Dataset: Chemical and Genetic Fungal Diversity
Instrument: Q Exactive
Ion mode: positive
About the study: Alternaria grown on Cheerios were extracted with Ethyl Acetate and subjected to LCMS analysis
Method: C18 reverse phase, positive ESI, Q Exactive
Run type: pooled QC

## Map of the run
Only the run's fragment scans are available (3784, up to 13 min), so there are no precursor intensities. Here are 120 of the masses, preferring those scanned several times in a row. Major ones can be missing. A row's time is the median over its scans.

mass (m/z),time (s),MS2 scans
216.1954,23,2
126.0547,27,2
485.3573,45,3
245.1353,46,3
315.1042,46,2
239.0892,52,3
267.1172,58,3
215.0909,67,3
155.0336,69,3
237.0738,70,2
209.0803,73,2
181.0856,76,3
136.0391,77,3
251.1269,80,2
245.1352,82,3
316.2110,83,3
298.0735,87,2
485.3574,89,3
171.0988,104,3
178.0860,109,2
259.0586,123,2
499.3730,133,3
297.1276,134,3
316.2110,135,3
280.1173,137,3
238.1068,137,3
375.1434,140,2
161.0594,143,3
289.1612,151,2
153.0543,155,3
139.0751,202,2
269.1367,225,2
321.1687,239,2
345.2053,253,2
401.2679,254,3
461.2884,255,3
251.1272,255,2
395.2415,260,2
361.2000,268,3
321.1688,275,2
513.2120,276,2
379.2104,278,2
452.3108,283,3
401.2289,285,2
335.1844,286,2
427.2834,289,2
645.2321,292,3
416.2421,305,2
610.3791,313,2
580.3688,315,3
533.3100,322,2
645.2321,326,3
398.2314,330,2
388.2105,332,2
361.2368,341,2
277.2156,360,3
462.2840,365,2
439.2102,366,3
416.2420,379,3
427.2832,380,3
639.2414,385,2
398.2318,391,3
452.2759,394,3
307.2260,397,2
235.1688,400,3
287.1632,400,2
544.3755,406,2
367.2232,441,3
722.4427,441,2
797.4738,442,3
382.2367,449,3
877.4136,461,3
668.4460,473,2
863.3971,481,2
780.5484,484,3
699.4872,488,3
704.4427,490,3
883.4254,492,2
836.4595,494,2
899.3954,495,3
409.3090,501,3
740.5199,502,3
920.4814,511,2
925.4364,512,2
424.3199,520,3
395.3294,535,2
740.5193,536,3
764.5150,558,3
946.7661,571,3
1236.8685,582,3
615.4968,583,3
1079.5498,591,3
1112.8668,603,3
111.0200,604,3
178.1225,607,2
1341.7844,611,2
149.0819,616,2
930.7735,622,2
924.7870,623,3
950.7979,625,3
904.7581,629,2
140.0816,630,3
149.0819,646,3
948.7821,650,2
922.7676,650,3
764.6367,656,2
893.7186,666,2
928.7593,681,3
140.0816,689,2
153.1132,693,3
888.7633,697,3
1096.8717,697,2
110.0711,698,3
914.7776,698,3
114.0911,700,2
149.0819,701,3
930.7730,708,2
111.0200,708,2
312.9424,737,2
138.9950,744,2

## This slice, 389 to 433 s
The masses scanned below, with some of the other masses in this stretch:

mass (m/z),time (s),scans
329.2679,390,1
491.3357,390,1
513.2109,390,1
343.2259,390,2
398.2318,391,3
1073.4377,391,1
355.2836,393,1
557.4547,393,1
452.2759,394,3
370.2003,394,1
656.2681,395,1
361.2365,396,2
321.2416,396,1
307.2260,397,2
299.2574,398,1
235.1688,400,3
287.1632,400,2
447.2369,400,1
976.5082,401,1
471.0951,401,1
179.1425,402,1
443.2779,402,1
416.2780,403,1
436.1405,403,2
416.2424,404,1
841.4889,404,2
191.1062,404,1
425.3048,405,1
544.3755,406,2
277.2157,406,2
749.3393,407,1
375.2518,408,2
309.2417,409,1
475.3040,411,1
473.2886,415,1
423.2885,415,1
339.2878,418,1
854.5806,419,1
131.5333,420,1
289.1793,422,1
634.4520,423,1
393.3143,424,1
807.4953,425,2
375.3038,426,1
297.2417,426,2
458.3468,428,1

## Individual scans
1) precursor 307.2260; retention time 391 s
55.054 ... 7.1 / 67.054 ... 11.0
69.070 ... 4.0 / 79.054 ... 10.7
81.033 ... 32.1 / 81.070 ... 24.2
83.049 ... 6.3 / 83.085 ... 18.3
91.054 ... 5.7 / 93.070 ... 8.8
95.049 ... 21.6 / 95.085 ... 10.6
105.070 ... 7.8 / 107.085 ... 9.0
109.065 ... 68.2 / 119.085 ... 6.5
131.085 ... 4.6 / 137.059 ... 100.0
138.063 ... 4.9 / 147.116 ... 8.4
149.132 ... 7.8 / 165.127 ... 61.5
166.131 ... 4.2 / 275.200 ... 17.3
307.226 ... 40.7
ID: Ion formula C19H31O3+; adduct and structure open.
Fragment ions: 307.226 precursor; 275.200 C18H27O2+ (loss of CH4O); 165.127 C11H17O+ (loss of C8H14O2); 149.132 C11H17+ (loss of C8H14O3); 147.116 C11H15+ (loss of C8H16O3); 137.059 C8H9O2+ (loss of C11H22O); 131.085 C10H11+ (loss of C9H20O3); 119.085 C9H11+ (loss of C10H20O3); 109.065 C7H9O+ (loss of C12H22O2); 107.085 C8H11+; 105.070 C8H9+; 95.085 C7H11+; 95.049 C6H7O+; 93.070 C7H9+; 91.054 C7H7+; 83.085 C6H11+; 83.049 C5H7O+; 81.070 C6H9+; 81.033 C5H5O+; 79.054 C6H7+; 69.070 C5H9+; 67.054 C5H7+; 55.054 C4H7+

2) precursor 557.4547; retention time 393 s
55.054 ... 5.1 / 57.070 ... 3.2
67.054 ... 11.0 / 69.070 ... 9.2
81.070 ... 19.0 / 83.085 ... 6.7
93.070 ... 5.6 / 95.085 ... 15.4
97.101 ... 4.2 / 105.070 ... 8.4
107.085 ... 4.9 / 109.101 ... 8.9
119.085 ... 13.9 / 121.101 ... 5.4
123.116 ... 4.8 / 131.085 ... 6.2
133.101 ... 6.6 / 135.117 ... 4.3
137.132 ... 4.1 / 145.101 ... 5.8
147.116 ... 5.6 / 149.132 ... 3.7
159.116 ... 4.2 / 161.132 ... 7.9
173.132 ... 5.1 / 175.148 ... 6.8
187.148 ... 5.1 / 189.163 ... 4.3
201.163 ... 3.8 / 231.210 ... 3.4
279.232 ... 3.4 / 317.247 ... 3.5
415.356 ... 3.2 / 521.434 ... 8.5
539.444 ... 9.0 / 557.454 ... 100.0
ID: Ion formula C36H61O4+; adduct and structure open.
Fragment ions: 557.454 precursor; 539.444 C36H59O3+ (loss of H2O); 521.434 C36H57O2+ (loss of 2 H2O); 415.356 C28H47O2+ (loss of C8H14O2); 317.247 C21H33O2+; 279.232 C18H31O2+; 231.210 C17H27+; 201.163 C15H21+; 189.163 C14H21+; 187.148 C14H19+; 175.148 C13H19+; 173.132 C13H17+; 161.132 C12H17+; 159.116 C12H15+; 149.132 C11H17+; 147.116 C11H15+; 145.101 C11H13+; 137.132 C10H17+; 135.117 C10H15+; 133.101 C10H13+; 131.085 C10H11+; 123.116 C9H15+; 121.101 C9H13+; 119.085 C9H11+; 109.101 C8H13+; 107.085 C8H11+; 105.070 C8H9+; 97.101 C7H13+; 95.085 C7H11+; 93.070 C7H9+; 83.085 C6H11+; 81.070 C6H9+; 69.070 C5H9+; 67.054 C5H7+; 57.070 C4H9+; 55.054 C4H7+

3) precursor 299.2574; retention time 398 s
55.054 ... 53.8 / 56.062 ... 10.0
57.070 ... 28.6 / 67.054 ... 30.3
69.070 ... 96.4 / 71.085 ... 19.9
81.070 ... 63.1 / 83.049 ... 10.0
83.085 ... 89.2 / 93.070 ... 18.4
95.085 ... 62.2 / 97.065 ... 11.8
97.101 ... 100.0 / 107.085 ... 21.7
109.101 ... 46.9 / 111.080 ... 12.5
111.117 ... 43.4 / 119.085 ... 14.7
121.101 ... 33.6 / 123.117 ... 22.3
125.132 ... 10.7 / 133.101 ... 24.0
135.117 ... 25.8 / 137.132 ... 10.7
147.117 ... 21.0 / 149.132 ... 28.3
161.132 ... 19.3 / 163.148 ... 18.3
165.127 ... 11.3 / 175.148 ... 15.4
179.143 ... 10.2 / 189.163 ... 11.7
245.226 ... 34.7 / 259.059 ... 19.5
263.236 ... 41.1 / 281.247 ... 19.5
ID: Ion formula C18H35O3+; adduct and structure open.
Fragment ions: 281.247 C18H33O2+ (loss of H2O); 263.236 C18H31O+ (loss of 2 H2O); 245.226 C18H29+ (loss of 3 H2O); 163.148 C12H19+; 161.132 C12H17+; 149.132 C11H17+; 147.117 C11H15+; 137.132 C10H17+ (loss of C8H18O3); 135.117 C10H15+; 133.101 C10H13+; 125.132 C9H17+ (loss of C9H18O3); 123.117 C9H15+ (loss of C9H20O3); 121.101 C9H13+; 119.085 C9H11+; 111.117 C8H15+ (loss of C10H20O3); 111.080 C7H11O+ (loss of C11H24O2); 109.101 C8H13+ (loss of C10H22O3); 107.085 C8H11+; 97.101 C7H13+; 97.065 C6H9O+; 95.085 C7H11+; 93.070 C7H9+; 83.085 C6H11+; 83.049 C5H7O+; 81.070 C6H9+; 71.085 C5H11+; 69.070 C5H9+; 67.054 C5H7+; 57.070 C4H9+; 55.054 C4H7+

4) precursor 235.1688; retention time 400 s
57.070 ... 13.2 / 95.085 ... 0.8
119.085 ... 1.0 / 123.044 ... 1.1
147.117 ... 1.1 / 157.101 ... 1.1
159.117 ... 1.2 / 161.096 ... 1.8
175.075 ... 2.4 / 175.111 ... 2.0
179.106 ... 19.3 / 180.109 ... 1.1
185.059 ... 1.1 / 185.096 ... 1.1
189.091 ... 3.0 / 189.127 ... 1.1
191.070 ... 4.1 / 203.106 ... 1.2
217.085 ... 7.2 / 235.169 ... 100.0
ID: Likely formula C15H22O2 ([M+H]+, ion C15H23O2+).
Structure candidates for C15H22O2 [M+H]+, most likely first: 39% 3,5-Ditert-butyl-4-hydroxybenzaldehyde, CC(C)(C)c1cc(C=O)cc(C(C)(C)C)c1O; 19% 3,5-Di-tert-butylsalicylaldehyde, CC(C)(C)c1cc(C=O)c(O)c(C(C)(C)C)c1; 4% 3,5-Di-tert-butylbenzoic acid, CC(C)(C)c1cc(C(=O)O)cc(C(C)(C)C)c1; 38% not listed
Fragment ions: 235.169 precursor; 189.127 C13H17O+ (loss of C2H6O); 179.106 C11H15O2+ (loss of C4H8); 175.111 C12H15O+ (loss of C3H8O); 161.096 C11H13O+ (loss of C4H10O); 159.117 C12H15+ (loss of C3H8O2); 157.101 C12H13+; 147.117 C11H15+ (loss of C4H8O2); 123.044 C7H7O2+ (loss of C8H16); 119.085 C9H11+ (loss of C6H12O2); 95.085 C7H11+ (loss of C8H12O2); 57.070 C4H9+ (loss of C11H14O2)

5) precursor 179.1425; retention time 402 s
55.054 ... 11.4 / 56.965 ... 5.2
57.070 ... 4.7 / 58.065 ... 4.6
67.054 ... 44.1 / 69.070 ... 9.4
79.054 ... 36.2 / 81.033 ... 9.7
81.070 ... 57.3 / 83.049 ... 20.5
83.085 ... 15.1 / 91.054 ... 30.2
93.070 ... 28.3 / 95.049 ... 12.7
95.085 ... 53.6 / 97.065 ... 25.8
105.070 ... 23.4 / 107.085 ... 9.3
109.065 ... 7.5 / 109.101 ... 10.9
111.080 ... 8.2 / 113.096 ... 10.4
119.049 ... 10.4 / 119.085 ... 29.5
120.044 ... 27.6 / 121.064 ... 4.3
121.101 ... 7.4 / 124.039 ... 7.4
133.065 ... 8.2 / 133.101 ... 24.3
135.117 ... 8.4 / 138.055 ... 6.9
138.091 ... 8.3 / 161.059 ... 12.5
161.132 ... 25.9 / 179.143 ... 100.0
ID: Ion formula C12H19O+; adduct and structure open.
Fragment ions: 179.143 precursor; 161.132 C12H17+ (loss of H2O); 135.117 C10H15+ (loss of C2H4O); 133.101 C10H13+ (loss of C2H6O); 121.101 C9H13+ (loss of C3H6O); 121.064 C8H9O+ (loss of C4H10); 119.085 C9H11+ (loss of C3H8O); 113.096 C7H13O+ (loss of C5H6); 111.080 C7H11O+ (loss of C5H8); 109.101 C8H13+ (loss of C4H6O); 109.065 C7H9O+ (loss of C5H10); 107.085 C8H11+ (loss of C4H8O); 105.070 C8H9+ (loss of C4H10O); 97.065 C6H9O+ (loss of C6H10); 95.085 C7H11+ (loss of C5H8O); 95.049 C6H7O+ (loss of C6H12); 93.070 C7H9+ (loss of C5H10O); 91.054 C7H7+ (loss of C5H12O); 83.085 C6H11+ (loss of C6H8O); 83.049 C5H7O+ (loss of C7H12); 81.070 C6H9+ (loss of C6H10O); 81.033 C5H5O+ (loss of C7H14); 79.054 C6H7+ (loss of C6H12O); 69.070 C5H9+ (loss of C7H10O); 67.054 C5H7+ (loss of C7H12O); 57.070 C4H9+ (loss of C8H10O); 55.054 C4H7+ (loss of C8H12O)

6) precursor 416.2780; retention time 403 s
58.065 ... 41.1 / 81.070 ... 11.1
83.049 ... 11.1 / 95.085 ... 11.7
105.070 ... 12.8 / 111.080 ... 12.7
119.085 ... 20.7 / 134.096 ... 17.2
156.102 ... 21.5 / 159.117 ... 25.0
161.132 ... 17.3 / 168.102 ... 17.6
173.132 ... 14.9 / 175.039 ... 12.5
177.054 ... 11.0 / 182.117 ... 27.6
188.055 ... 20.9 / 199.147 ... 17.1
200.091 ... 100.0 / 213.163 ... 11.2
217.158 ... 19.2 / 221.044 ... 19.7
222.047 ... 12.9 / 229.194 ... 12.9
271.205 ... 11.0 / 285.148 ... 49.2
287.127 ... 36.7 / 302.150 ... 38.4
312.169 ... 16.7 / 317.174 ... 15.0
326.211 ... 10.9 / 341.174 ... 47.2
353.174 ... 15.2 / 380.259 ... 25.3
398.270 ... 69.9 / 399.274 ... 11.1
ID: Likely formula C25H37NO4 ([M+H]+, ion C25H38NO4+).
Structure candidates for C25H37NO4 [M+H]+, most likely first: 41% CC1CC(C)C2C(C=CC(C3(C)OC3C)C2C(=O)C2=C(O)C(C(C)C)N(C)C2=O)C1; 4% CC=CC=CC1C(C)=CC2CC(C)CCC2C1(C)C(=O)C1C(=O)N(C)C(CO)C1O; 4% CC=C(C)C1C(C)=CC2CCC(O)C(C)C2C1C(O)=C1C(=O)C(C(C)C)N(C)C1=O (in silico); 51% not listed
Fragment ions: 380.259 C25H34NO2+ (loss of 2 H2O); 326.211 C21H28NO2+ (loss of C4H10O2); 317.174 C19H25O4+ (loss of C6H13N); 302.150 C18H22O4+•; 287.127 C17H19O4+ (loss of C8H19N); 285.148 C18H21O3+ (loss of C7H17NO); 271.205 C19H27O+ (loss of C6H11NO3); 229.194 C17H25+ (loss of C8H13NO4); 217.158 C15H21O+ (loss of C10H17NO3); 213.163 C16H21+; 200.091 C9H14NO4+; 199.147 C15H19+; 182.117 C10H16NO2+; 177.054 C10H9O3+; 175.039 C10H7O3+; 173.132 C13H17+; 168.102 C9H14NO2+; 161.132 C12H17+; 159.117 C12H15+; 156.102 C8H14NO2+; 134.096 C9H12N+; 119.085 C9H11+; 111.080 C7H11O+; 105.070 C8H9+; 95.085 C7H11+; 83.049 C5H7O+; 81.070 C6H9+; 58.065 C3H8N+

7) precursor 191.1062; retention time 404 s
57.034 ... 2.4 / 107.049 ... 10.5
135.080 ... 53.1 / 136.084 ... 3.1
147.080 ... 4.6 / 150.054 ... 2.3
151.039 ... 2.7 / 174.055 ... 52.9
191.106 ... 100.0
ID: Ion formula C12H15O2+; adduct and structure open.
Fragment ions: 191.106 precursor; 147.080 C10H11O+ (loss of C2H4O); 135.080 C9H11O+ (loss of C3H4O); 107.049 C7H7O+ (loss of C5H8O); 57.034 C3H5O+ (loss of C9H10O)

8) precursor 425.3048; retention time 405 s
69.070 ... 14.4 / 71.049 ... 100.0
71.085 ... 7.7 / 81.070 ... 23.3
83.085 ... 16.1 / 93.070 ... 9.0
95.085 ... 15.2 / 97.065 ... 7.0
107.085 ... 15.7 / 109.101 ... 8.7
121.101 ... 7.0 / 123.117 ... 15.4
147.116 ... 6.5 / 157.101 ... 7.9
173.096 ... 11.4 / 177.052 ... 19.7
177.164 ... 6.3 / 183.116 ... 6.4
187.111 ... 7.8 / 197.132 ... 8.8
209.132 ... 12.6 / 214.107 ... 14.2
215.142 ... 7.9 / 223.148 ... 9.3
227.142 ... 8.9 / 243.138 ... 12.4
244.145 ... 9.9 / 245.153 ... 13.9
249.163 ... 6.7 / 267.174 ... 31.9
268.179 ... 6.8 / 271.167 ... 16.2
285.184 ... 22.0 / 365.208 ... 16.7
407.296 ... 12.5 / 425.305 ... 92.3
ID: Ion formula C28H41O3+; adduct and structure open.
Fragment ions: 425.305 precursor; 285.184 C19H25O2+ (loss of C9H16O); 267.174 C19H23O+ (loss of C9H18O2); 249.163 C19H21+ (loss of C9H20O3); 245.153 C16H21O2+ (loss of C12H20O); 243.138 C16H19O2+ (loss of C12H22O); 227.142 C16H19O+ (loss of C12H22O2); 223.148 C17H19+; 215.142 C15H19O+; 209.132 C16H17+; 197.132 C15H17+; 187.111 C13H15O+; 183.116 C14H15+; 177.164 C13H21+; 173.096 C12H13O+; 157.101 C12H13+; 147.116 C11H15+; 123.117 C9H15+; 121.101 C9H13+; 109.101 C8H13+; 107.085 C8H11+; 97.065 C6H9O+; 95.085 C7H11+; 93.070 C7H9+; 83.085 C6H11+; 81.070 C6H9+; 71.085 C5H11+; 71.049 C4H7O+; 69.070 C5H9+

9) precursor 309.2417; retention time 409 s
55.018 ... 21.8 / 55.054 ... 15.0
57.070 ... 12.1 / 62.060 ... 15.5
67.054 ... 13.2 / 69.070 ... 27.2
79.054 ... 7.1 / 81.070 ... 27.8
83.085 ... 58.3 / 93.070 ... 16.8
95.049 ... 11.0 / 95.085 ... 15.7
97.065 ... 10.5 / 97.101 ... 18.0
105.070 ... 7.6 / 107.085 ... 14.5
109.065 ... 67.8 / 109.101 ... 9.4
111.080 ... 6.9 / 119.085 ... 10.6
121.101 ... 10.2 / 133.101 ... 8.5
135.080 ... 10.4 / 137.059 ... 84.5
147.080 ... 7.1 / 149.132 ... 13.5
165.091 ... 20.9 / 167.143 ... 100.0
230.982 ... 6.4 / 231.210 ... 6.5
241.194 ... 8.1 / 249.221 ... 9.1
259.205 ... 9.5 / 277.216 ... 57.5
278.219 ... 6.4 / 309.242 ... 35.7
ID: Ion formula C19H33O3+; adduct and structure open.
Fragment ions: 309.242 precursor; 277.216 C18H29O2+ (loss of CH4O); 259.205 C18H27O+; 249.221 C17H29O+ (loss of C2H4O2); 241.194 C18H25+; 231.210 C17H27+ (loss of C2H6O3); 167.143 C11H19O+ (loss of C8H14O2); 165.091 C10H13O2+ (loss of C9H20O); 149.132 C11H17+ (loss of C8H16O3); 147.080 C10H11O+; 137.059 C8H9O2+ (loss of C11H24O); 135.080 C9H11O+ (loss of C10H22O2); 133.101 C10H13+ (loss of C9H20O3); 121.101 C9H13+ (loss of C10H20O3); 119.085 C9H11+ (loss of C10H22O3); 111.080 C7H11O+ (loss of C12H22O2); 109.101 C8H13+; 109.065 C7H9O+; 107.085 C8H11+; 105.070 C8H9+; 97.101 C7H13+; 97.065 C6H9O+; 95.085 C7H11+; 95.049 C6H7O+; 93.070 C7H9+; 83.085 C6H11+; 81.070 C6H9+; 79.054 C6H7+; 69.070 C5H9+; 67.054 C5H7+; 57.070 C4H9+; 55.054 C4H7+; 55.018 C3H3O+

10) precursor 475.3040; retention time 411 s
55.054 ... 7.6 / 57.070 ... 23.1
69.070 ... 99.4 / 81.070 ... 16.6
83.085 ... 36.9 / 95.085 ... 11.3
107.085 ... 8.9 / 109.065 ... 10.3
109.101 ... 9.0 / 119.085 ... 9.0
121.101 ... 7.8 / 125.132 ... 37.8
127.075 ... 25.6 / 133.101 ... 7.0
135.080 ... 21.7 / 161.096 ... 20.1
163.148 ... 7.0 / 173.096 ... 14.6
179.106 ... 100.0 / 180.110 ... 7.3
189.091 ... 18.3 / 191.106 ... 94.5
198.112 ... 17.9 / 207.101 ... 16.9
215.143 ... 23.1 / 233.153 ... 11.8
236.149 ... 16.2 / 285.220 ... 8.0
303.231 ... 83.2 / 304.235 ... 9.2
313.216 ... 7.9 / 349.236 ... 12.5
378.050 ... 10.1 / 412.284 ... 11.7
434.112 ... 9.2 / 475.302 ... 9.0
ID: Ion formula C28H43O6+; adduct and structure open. Likely class: Prenol lipids.
Fragment ions: 475.302 precursor; 349.236 C21H33O4+ (loss of C7H10O2); 313.216 C21H29O2+ (loss of C7H14O4); 303.231 C20H31O2+ (loss of C8H12O4); 285.220 C20H29O+ (loss of C8H14O5); 233.153 C15H21O2+; 215.143 C15H19O+; 207.101 C12H15O3+; 191.106 C12H15O2+; 189.091 C12H13O2+; 179.106 C11H15O2+; 173.096 C12H13O+; 163.148 C12H19+; 161.096 C11H13O+; 135.080 C9H11O+; 133.101 C10H13+; 127.075 C7H11O2+; 125.132 C9H17+; 121.101 C9H13+; 119.085 C9H11+; 109.101 C8H13+; 109.065 C7H9O+; 107.085 C8H11+; 95.085 C7H11+; 83.085 C6H11+; 81.070 C6H9+; 69.070 C5H9+; 57.070 C4H9+; 55.054 C4H7+

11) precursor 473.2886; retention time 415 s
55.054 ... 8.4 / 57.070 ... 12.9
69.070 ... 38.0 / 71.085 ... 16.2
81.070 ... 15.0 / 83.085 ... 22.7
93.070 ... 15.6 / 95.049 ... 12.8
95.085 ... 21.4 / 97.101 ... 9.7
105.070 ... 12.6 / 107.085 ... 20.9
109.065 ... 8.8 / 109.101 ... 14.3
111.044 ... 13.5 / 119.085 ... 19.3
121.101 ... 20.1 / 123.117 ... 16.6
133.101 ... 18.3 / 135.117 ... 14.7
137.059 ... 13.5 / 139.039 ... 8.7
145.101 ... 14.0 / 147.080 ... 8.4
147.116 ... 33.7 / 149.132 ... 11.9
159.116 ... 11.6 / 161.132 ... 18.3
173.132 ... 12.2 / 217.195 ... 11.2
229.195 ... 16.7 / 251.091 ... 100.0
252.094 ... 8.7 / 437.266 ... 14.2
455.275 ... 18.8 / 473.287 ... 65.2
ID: Ion formula C28H41O6+; adduct and structure open.
Fragment ions: 473.287 precursor; 437.266 C28H37O4+ (loss of 2 H2O); 251.091 C13H15O5+; 229.195 C17H25+; 217.195 C16H25+; 173.132 C13H17+; 161.132 C12H17+; 159.116 C12H15+; 149.132 C11H17+; 147.116 C11H15+; 147.080 C10H11O+; 145.101 C11H13+; 139.039 C7H7O3+; 137.059 C8H9O2+; 135.117 C10H15+; 133.101 C10H13+; 123.117 C9H15+; 121.101 C9H13+; 119.085 C9H11+; 111.044 C6H7O2+; 109.101 C8H13+; 109.065 C7H9O+; 107.085 C8H11+; 105.070 C8H9+; 97.101 C7H13+; 95.085 C7H11+; 95.049 C6H7O+; 93.070 C7H9+; 83.085 C6H11+; 81.070 C6H9+; 71.085 C5H11+; 69.070 C5H9+; 57.070 C4H9+; 55.054 C4H7+

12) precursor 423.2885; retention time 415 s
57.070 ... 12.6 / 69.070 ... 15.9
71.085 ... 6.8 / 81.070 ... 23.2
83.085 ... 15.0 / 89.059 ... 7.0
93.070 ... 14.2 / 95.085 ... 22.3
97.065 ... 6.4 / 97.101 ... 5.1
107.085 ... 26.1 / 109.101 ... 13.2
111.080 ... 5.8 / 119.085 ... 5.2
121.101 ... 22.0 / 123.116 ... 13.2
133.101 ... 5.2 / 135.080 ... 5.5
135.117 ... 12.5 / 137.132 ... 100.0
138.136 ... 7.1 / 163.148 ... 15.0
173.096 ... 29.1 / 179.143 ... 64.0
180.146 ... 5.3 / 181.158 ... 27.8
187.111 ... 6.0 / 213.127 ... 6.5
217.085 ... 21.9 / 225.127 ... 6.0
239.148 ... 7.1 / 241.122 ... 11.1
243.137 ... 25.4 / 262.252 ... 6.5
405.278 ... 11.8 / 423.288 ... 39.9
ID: Best ion formula, uncertain: C28H39O3+.
Fragment ions: 423.288 precursor; 405.278 C28H37O2+ (loss of H2O); 243.137 C16H19O2+ (loss of C12H20O); 241.122 C16H17O2+ (loss of C12H22O); 225.127 C16H17O+ (loss of C12H22O2); 217.085 C13H13O3+; 213.127 C15H17O+; 187.111 C13H15O+; 181.158 C12H21O+; 179.143 C12H19O+; 173.096 C12H13O+; 163.148 C12H19+; 137.132 C10H17+; 135.117 C10H15+; 135.080 C9H11O+; 133.101 C10H13+; 123.116 C9H15+; 121.101 C9H13+; 119.085 C9H11+; 111.080 C7H11O+; 109.101 C8H13+; 107.085 C8H11+; 97.101 C7H13+; 97.065 C6H9O+; 95.085 C7H11+; 93.070 C7H9+; 83.085 C6H11+; 81.070 C6H9+; 71.085 C5H11+; 69.070 C5H9+; 57.070 C4H9+

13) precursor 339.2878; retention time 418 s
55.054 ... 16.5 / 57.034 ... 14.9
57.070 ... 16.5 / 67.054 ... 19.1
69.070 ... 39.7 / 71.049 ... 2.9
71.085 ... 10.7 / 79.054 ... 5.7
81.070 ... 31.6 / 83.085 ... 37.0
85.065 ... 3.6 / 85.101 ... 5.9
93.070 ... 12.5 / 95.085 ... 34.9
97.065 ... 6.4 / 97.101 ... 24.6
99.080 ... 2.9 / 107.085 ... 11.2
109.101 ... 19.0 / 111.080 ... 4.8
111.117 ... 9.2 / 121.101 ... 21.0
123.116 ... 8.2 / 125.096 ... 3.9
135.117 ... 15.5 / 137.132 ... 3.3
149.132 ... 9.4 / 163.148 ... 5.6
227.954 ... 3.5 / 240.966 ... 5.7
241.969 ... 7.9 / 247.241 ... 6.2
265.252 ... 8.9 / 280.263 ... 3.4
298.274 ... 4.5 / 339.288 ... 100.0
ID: Ion formula C21H39O3+; adduct and structure open.
Fragment ions: 339.288 precursor; 265.252 C18H33O+ (loss of C3H6O2); 247.241 C18H31+ (loss of C3H8O3); 163.148 C12H19+ (loss of C9H20O3); 149.132 C11H17+ (loss of C10H22O3); 137.132 C10H17+; 135.117 C10H15+; 125.096 C8H13O+; 123.116 C9H15+; 121.101 C9H13+; 111.117 C8H15+; 111.080 C7H11O+; 109.101 C8H13+; 107.085 C8H11+; 99.080 C6H11O+; 97.101 C7H13+; 97.065 C6H9O+; 95.085 C7H11+; 93.070 C7H9+; 85.101 C6H13+; 85.065 C5H9O+; 83.085 C6H11+; 81.070 C6H9+; 79.054 C6H7+; 71.085 C5H11+; 71.049 C4H7O+; 69.070 C5H9+; 67.054 C5H7+; 57.070 C4H9+; 57.034 C3H5O+; 55.054 C4H7+

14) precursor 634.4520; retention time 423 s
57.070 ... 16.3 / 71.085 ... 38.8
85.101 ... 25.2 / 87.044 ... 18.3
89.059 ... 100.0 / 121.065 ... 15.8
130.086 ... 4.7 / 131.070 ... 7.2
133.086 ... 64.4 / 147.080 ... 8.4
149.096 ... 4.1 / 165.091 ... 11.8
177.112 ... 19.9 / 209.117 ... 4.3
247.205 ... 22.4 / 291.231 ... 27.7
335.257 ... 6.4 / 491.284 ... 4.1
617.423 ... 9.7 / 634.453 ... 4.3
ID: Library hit: Nonoxynol-9; C33H60O10; [M+NH4]+; CCCCCCCCCc1ccc(OCCOCCOCCOCCOCCOCCOCCOCCOCCO)cc1.
Fragment ions: 634.453 precursor; 617.423 C33H61O10+ (loss of NH3); 491.284 C24H43O10+ (piece *c1ccc(OCCOCCOCCOCCOCCOCCOCCOCCOCCO)cc1); 335.257 C21H35O3+ (piece *CCOCCOCCOc1ccc(CCCCCCCCC)cc1); 291.231 C19H31O2+ (piece *CCOCCOc1ccc(CCCCCCCCC)cc1); 247.205 C17H27O+ (piece *CCOc1ccc(CCCCCCCCC)cc1); 209.117 C12H17O3+; 177.112 C8H17O4+ (piece *CCOCCOCCOCCO); 165.091 C10H13O2+; 149.096 C10H13O+; 147.080 C10H11O+; 133.086 C6H13O3+ (piece *CCOCCOCCO); 131.070 C6H11O3+; 121.065 C8H9O+; 89.059 C4H9O2+ (piece *CCOCCO); 87.044 C4H7O2+; 85.101 C6H13+ (piece *CCCCCC); 71.085 C5H11+ (piece *CCCCC); 57.070 C4H9+ (piece *CCCC)

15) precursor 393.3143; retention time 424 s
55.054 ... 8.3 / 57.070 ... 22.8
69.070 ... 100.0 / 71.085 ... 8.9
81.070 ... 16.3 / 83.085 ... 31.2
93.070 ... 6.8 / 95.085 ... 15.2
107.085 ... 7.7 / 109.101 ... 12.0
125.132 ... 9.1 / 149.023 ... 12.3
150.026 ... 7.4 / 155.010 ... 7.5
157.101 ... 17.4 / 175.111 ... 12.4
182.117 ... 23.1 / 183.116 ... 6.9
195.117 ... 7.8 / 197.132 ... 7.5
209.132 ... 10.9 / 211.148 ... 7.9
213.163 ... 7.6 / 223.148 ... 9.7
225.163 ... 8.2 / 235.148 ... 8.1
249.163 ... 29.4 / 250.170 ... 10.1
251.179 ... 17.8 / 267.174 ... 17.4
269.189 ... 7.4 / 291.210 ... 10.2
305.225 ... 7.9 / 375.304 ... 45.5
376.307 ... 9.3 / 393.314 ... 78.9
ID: Ion formula C28H41O+; adduct and structure open.
Fragment ions: 393.314 precursor; 375.304 C28H39+ (loss of H2O); 305.225 C23H29+ (loss of C5H12O); 291.210 C22H27+ (loss of C6H14O); 269.189 C19H25O+ (loss of C9H16); 267.174 C19H23O+ (loss of C9H18); 251.179 C19H23+ (loss of C9H18O); 249.163 C19H21+ (loss of C9H20O); 235.148 C18H19+ (loss of C10H22O); 225.163 C17H21+ (loss of C11H20O); 223.148 C17H19+ (loss of C11H22O); 213.163 C16H21+ (loss of C12H20O); 211.148 C16H19+ (loss of C12H22O); 209.132 C16H17+ (loss of C12H24O); 197.132 C15H17+ (loss of C13H24O); 195.117 C15H15+ (loss of C13H26O); 183.116 C14H15+; 175.111 C12H15O+; 157.101 C12H13+; 125.132 C9H17+; 109.101 C8H13+; 107.085 C8H11+; 95.085 C7H11+; 93.070 C7H9+; 83.085 C6H11+; 81.070 C6H9+; 71.085 C5H11+; 69.070 C5H9+; 57.070 C4H9+; 55.054 C4H7+

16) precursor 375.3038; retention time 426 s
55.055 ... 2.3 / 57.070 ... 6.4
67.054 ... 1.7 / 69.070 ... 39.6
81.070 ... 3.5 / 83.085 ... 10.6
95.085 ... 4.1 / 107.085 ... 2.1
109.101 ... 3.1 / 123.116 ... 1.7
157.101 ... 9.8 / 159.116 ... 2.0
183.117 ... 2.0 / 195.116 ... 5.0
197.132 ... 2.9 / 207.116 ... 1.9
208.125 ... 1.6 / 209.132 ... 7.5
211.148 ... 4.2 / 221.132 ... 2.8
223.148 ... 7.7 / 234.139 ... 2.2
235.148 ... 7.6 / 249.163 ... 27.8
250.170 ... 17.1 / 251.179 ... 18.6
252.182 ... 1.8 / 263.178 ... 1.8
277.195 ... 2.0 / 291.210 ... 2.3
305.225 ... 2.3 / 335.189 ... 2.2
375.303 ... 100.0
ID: Ion formula C28H39+; adduct and structure open.
Fragment ions: 375.303 precursor; 305.225 C23H29+ (loss of C5H10); 291.210 C22H27+ (loss of C6H12); 277.195 C21H25+ (loss of C7H14); 263.178 C20H23+ (loss of C8H16); 251.179 C19H23+ (loss of C9H16); 250.170 C19H22+•; 249.163 C19H21+ (loss of C9H18); 235.148 C18H19+ (loss of C10H20); 223.148 C17H19+ (loss of C11H20); 221.132 C17H17+ (loss of C11H22); 211.148 C16H19+ (loss of C12H20); 209.132 C16H17+ (loss of C12H22); 207.116 C16H15+ (loss of C12H24); 197.132 C15H17+ (loss of C13H22); 195.116 C15H15+ (loss of C13H24); 183.117 C14H15+ (loss of C14H24); 159.116 C12H15+; 157.101 C12H13+; 123.116 C9H15+; 109.101 C8H13+; 107.085 C8H11+; 95.085 C7H11+; 83.085 C6H11+; 81.070 C6H9+; 69.070 C5H9+; 67.054 C5H7+; 57.070 C4H9+; 55.055 C4H7+

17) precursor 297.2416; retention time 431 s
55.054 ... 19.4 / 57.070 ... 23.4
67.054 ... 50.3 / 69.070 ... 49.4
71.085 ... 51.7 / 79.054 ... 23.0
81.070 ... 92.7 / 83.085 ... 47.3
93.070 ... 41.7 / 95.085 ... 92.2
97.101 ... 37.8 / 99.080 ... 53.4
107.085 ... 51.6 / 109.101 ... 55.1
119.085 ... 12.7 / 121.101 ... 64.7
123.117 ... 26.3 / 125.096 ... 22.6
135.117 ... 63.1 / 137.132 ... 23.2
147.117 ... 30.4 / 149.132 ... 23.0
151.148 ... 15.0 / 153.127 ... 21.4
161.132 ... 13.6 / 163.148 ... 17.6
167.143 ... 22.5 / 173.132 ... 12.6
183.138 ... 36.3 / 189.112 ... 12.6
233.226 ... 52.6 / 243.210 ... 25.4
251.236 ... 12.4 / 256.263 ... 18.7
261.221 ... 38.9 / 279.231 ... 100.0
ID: Ion formula C18H33O3+; adduct and structure open.
Fragment ions: 279.231 C18H31O2+ (loss of H2O); 261.221 C18H29O+ (loss of 2 H2O); 251.236 C17H31O+ (loss of CH2O2); 243.210 C18H27+ (loss of 3 H2O); 233.226 C17H29+ (loss of CH2O2 + H2O); 183.138 C11H19O2+ (loss of C7H14O); 167.143 C11H19O+ (loss of C7H14O2); 163.148 C12H19+ (loss of C6H14O3); 161.132 C12H17+; 153.127 C10H17O+ (loss of C8H16O2); 151.148 C11H19+ (loss of C7H14O3); 149.132 C11H17+ (loss of C7H16O3); 147.117 C11H15+; 137.132 C10H17+ (loss of C8H16O3); 135.117 C10H15+ (loss of C8H18O3); 125.096 C8H13O+ (loss of C10H20O2); 123.117 C9H15+ (loss of C9H18O3); 121.101 C9H13+ (loss of C9H20O3); 119.085 C9H11+; 109.101 C8H13+ (loss of C10H20O3); 107.085 C8H11+ (loss of C10H22O3); 99.080 C6H11O+ (loss of C12H22O2); 97.101 C7H13+; 95.085 C7H11+; 93.070 C7H9+; 83.085 C6H11+; 81.070 C6H9+; 79.054 C6H7+; 71.085 C5H11+; 69.070 C5H9+; 67.054 C5H7+; 57.070 C4H9+; 55.054 C4H7+

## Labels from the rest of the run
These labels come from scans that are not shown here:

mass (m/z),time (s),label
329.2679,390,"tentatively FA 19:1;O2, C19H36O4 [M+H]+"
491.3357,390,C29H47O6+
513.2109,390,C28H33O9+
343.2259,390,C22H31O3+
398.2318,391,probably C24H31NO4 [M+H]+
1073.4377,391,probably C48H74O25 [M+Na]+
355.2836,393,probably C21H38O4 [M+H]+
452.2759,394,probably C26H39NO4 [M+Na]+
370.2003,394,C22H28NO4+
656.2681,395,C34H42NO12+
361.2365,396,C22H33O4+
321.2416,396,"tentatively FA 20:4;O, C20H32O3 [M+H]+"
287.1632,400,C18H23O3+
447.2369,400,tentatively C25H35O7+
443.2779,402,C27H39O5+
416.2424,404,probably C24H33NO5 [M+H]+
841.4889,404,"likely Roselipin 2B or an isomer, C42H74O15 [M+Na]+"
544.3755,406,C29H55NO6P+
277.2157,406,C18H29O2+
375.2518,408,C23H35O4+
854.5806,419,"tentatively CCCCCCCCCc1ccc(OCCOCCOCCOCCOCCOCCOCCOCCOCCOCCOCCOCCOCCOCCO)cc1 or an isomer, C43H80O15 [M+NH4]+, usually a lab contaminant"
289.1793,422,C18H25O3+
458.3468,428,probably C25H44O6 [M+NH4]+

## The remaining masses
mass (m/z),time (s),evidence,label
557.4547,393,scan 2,C36H61O4+
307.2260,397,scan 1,C19H31O3+
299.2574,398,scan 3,C18H35O3+
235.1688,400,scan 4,probably C15H22O2 [M+H]+
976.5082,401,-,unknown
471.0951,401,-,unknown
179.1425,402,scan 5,C12H19O+
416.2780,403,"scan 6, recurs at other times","probably C25H37NO4 [M+H]+ (perhaps background, or a peak's tail)"
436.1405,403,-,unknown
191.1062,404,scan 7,C12H15O2+
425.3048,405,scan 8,C28H41O3+
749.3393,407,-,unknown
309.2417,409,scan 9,C19H33O3+
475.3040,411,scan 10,C28H43O6+
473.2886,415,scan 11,C28H41O6+
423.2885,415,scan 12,tentatively C28H39O3+
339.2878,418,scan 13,C21H39O3+
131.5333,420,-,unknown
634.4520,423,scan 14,"putatively Nonoxynol-9, C33H60O10 [M+NH4]+, usually a lab contaminant"
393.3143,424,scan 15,C28H41O+
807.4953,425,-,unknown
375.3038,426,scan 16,C28H39+
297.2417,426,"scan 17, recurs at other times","C18H33O3+ (perhaps background, or a peak's tail)"